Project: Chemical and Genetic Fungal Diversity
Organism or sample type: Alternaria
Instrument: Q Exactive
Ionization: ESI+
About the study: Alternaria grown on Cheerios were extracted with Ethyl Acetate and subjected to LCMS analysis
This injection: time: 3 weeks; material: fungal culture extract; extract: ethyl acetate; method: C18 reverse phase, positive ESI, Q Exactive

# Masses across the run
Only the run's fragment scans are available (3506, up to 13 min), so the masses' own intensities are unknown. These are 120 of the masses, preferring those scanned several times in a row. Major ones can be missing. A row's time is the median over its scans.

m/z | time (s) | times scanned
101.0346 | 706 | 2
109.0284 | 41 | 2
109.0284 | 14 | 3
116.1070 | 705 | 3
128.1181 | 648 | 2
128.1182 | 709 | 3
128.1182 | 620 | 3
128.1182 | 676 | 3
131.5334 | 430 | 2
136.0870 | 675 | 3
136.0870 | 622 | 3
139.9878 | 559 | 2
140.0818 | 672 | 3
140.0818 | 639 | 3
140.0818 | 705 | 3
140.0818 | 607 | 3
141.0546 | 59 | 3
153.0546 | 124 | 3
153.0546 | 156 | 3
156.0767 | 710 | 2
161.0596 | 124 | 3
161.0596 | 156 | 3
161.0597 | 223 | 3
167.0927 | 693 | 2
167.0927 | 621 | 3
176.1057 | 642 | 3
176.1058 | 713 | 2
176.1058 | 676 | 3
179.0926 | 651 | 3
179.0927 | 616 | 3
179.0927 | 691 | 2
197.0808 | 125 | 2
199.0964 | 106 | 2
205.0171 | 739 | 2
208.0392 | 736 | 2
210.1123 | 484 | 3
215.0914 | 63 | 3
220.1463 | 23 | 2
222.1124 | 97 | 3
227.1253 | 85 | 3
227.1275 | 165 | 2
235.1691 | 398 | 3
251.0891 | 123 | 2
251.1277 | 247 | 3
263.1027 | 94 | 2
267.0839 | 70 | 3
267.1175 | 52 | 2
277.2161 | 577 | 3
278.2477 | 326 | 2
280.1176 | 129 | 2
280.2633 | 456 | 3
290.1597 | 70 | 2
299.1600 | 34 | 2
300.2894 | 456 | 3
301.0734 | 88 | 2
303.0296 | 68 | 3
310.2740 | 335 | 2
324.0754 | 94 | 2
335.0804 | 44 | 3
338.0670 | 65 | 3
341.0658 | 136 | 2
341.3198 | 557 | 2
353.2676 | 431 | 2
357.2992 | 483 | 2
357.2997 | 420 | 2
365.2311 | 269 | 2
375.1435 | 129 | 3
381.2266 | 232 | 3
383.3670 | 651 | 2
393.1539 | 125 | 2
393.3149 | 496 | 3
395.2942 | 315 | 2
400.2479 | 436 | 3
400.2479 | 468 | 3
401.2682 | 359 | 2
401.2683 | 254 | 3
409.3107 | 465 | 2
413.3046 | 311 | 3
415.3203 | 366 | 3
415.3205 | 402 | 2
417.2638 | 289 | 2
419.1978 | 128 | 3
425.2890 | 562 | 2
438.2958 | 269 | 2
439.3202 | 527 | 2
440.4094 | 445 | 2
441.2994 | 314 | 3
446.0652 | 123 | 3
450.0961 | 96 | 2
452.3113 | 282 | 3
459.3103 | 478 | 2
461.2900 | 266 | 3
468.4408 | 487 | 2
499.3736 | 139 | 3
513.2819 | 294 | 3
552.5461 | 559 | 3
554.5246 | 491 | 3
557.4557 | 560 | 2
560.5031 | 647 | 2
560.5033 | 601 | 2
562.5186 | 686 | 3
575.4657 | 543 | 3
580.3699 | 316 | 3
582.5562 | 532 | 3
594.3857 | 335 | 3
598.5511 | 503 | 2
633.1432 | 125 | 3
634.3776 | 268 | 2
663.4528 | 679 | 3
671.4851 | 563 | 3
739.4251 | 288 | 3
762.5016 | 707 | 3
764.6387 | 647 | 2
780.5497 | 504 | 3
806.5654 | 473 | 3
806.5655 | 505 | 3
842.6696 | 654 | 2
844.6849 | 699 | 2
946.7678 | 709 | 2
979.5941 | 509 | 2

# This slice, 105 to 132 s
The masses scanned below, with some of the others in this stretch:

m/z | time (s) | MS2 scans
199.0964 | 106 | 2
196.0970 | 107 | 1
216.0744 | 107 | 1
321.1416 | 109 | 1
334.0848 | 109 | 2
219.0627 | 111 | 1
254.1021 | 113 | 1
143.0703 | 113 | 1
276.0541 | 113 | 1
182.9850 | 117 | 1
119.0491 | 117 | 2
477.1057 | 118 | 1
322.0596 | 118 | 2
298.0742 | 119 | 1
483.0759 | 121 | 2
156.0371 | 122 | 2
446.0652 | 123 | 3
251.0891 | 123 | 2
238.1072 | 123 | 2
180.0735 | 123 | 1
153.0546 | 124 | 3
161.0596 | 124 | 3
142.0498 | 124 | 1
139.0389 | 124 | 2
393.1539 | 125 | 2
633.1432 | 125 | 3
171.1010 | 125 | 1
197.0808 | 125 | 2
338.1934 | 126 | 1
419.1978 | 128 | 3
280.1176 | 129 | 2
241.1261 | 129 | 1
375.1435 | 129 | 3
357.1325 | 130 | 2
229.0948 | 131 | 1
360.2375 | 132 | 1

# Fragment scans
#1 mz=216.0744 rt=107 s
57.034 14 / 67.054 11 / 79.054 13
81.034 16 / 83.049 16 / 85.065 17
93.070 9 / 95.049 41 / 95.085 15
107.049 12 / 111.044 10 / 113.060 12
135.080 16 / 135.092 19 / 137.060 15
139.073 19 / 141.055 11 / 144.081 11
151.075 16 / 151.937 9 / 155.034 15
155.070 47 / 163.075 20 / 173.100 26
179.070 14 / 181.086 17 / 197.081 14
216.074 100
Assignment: Small ions: 155.070 C8H11O3+, 135.092 C8H11N2+, 95.049 C6H7O+, 85.065 C5H9O+, 81.034 C5H5O+.

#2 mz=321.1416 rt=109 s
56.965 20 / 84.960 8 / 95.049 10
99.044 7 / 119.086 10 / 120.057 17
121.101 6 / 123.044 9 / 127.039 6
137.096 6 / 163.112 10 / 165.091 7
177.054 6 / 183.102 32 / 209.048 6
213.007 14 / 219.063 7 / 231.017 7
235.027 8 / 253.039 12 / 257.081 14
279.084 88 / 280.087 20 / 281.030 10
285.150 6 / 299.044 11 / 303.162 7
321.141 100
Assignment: Tentative composition C14H22N2NaO5+. This ion alone may not settle the call.

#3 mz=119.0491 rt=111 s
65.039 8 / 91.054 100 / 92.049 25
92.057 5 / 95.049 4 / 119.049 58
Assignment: Composition C8H7O+; not identified further.

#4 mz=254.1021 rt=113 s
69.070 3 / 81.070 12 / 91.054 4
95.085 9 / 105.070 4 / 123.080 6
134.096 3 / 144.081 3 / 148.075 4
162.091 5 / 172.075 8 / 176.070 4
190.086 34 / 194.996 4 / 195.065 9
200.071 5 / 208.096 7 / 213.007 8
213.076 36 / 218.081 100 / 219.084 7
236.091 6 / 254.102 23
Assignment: Composition C12H16NO5+; not identified further.

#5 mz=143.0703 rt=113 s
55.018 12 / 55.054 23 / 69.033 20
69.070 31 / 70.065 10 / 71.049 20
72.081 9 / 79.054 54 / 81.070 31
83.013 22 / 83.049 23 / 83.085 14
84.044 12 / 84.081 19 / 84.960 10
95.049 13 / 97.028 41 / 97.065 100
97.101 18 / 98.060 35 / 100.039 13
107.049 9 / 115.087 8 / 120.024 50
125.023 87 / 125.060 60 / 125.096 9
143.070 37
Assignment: Neutral losses: H2O to 125.060, CH2O2 to 97.065, C2H6O to 97.028, CH2O2 + H2O to 79.054. Small ions: 125.060 C7H9O2+, 98.060 C5H8NO+, 97.065 C6H9O+, 97.028 C5H5O2+, 79.054 C6H7+.

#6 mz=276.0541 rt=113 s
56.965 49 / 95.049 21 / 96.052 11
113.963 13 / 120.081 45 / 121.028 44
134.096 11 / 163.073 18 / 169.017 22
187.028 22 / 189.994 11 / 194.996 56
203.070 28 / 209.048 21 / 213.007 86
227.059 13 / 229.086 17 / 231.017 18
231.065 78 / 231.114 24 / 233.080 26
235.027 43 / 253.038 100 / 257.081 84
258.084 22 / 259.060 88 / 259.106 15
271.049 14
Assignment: Likely metal adduct ion.

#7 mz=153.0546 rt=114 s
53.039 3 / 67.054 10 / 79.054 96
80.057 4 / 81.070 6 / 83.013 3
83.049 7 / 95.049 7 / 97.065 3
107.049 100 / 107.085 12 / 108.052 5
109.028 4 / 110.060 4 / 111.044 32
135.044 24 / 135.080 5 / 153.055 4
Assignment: Composition C8H9O3+; not identified further.

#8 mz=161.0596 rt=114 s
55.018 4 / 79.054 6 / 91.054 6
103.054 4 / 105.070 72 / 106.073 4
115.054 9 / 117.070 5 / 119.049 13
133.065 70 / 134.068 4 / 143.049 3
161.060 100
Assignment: Composition C10H9O2+; not identified further. Possibly formed in the source.

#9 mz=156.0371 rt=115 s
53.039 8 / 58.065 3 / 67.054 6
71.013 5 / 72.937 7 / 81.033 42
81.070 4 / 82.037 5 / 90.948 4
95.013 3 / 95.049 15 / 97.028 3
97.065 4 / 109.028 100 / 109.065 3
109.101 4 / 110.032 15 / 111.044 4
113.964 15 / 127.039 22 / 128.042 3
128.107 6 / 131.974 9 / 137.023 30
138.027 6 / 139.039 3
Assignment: Likely formula C7H6O4 ([M+H]+, ion C7H7O4+). The selected precursor is its M+1 isotope peak.

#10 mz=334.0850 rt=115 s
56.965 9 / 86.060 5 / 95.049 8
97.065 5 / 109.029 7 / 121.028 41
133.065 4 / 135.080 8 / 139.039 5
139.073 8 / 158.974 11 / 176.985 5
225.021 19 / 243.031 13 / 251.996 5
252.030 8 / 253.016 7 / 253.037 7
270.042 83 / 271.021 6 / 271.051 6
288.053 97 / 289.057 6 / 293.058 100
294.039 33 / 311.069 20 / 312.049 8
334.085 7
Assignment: Small ions: 135.080 C9H11O+, 109.029 C6H5O2+, 95.049 C6H7O+.

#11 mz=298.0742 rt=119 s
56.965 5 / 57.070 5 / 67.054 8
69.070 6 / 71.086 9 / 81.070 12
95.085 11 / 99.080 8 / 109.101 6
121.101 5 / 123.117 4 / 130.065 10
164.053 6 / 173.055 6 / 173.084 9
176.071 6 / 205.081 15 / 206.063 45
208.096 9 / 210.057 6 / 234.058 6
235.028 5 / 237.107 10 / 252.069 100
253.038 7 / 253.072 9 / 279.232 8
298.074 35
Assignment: Likely formula C13H15NO5S ([M+H]+, ion C13H16NO5S+).

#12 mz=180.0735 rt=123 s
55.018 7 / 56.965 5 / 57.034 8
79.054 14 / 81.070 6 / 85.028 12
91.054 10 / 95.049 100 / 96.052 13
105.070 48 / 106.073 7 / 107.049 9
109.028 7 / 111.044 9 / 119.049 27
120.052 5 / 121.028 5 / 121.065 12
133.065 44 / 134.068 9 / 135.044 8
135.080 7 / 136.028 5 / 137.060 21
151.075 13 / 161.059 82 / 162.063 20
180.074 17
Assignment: Likely formula C10H10O3 ([M+H]+, ion C10H11O3+). The selected precursor is its M+1 isotope peak.

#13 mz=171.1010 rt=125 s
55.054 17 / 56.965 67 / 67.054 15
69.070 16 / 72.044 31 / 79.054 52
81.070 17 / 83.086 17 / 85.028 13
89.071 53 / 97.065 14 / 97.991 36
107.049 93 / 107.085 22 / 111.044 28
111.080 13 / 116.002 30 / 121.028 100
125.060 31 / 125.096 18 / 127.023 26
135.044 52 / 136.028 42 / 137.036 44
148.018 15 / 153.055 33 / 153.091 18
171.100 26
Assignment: Neutral losses: H2O to 153.091, CH2O2 to 125.096, C2H6O to 125.060, CH2O2 + H2O to 107.085. Tentative composition C9H15O3+.

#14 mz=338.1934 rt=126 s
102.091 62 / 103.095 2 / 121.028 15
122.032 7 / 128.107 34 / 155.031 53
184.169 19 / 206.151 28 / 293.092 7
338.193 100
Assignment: Neutral losses: C5H8O4 to 206.151. Tentative composition C16H29NNaO5+.
Structure candidates for C16H29NO5 [M+Na]+, most likely first: COC(=O)CCC(=O)OC1CC(C)(C)N(CCO)C(C)(C)C1 (in silico), p=12% | not listed, p=88%

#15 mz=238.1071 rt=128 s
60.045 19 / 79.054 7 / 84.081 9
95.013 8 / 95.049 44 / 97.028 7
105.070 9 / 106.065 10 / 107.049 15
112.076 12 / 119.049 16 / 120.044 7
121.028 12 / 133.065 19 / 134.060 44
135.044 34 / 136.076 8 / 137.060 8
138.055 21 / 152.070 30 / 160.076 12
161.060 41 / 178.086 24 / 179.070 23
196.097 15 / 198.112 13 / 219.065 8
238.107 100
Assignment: Composition C12H16NO4+; not identified further.

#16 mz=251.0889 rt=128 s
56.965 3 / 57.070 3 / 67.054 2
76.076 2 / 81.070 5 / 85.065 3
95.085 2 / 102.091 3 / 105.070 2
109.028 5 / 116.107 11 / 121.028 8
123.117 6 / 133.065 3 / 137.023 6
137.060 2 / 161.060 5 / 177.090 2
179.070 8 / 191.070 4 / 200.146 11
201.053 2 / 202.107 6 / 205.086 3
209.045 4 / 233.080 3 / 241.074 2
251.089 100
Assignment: Small ions: 123.117 C9H15+, 116.107 C6H14NO+, 109.028 C6H5O2+, 85.065 C5H9O+, 81.070 C6H9+.

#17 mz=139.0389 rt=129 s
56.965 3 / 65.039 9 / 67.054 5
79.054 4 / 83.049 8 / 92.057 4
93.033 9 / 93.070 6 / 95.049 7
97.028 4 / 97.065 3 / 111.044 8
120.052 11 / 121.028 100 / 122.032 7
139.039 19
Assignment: Composition C7H7O3+; not identified further.

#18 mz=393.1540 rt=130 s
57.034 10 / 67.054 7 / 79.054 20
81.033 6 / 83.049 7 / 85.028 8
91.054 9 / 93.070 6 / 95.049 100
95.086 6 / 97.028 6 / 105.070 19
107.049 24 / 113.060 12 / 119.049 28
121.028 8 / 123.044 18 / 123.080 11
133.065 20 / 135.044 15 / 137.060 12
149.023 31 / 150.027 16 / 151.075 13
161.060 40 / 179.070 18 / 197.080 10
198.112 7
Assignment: Tentative composition C20H25O8+.
Structure candidates, most likely first: Vermiculine, CC(=O)CC1CCC(=O)C=CC(=O)OC(CC(C)=O)CCC(=O)C=CC(=O)O1 as [M+H]+, p=19% | Diplopyrone, CC(O)C1C=CC2OC(=O)C=CC2O1 as [2M+H]+, p=10% | Diplobifuranylone D, CC(O)C1C=CC(C2C=CC(=O)O2)O1 as [2M+H]+, p=3% | not listed, p=68%

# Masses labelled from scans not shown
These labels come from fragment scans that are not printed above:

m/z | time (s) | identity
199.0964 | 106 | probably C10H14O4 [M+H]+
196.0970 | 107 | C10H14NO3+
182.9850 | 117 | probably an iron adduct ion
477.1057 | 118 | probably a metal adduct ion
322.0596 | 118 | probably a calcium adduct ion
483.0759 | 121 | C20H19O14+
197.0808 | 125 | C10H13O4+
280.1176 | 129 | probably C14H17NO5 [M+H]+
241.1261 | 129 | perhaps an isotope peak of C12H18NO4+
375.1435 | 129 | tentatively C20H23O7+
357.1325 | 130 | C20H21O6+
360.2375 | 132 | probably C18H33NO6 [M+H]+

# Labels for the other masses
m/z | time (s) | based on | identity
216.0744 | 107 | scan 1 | unassigned
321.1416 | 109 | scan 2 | tentatively C14H22N2NaO5+
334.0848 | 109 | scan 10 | unassigned
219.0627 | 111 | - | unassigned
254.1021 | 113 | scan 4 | C12H16NO5+
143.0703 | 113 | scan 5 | unassigned
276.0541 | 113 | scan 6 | probably a metal adduct ion
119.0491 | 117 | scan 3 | C8H7O+
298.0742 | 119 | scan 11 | probably C13H15NO5S [M+H]+
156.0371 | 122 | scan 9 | perhaps an isotope peak of C7H7O4+
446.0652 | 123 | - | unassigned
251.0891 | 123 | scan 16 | unassigned
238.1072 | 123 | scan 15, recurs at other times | C12H16NO4+ (perhaps background, or a peak's tail)
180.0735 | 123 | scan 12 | perhaps an isotope peak of C10H11O3+
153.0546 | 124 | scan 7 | C8H9O3+
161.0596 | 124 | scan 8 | C10H9O2+
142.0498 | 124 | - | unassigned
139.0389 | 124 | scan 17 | C7H7O3+
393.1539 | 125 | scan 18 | tentatively C20H25O8+
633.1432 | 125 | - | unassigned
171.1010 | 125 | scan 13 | tentatively C9H15O3+
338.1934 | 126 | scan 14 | tentatively C16H29NNaO5+
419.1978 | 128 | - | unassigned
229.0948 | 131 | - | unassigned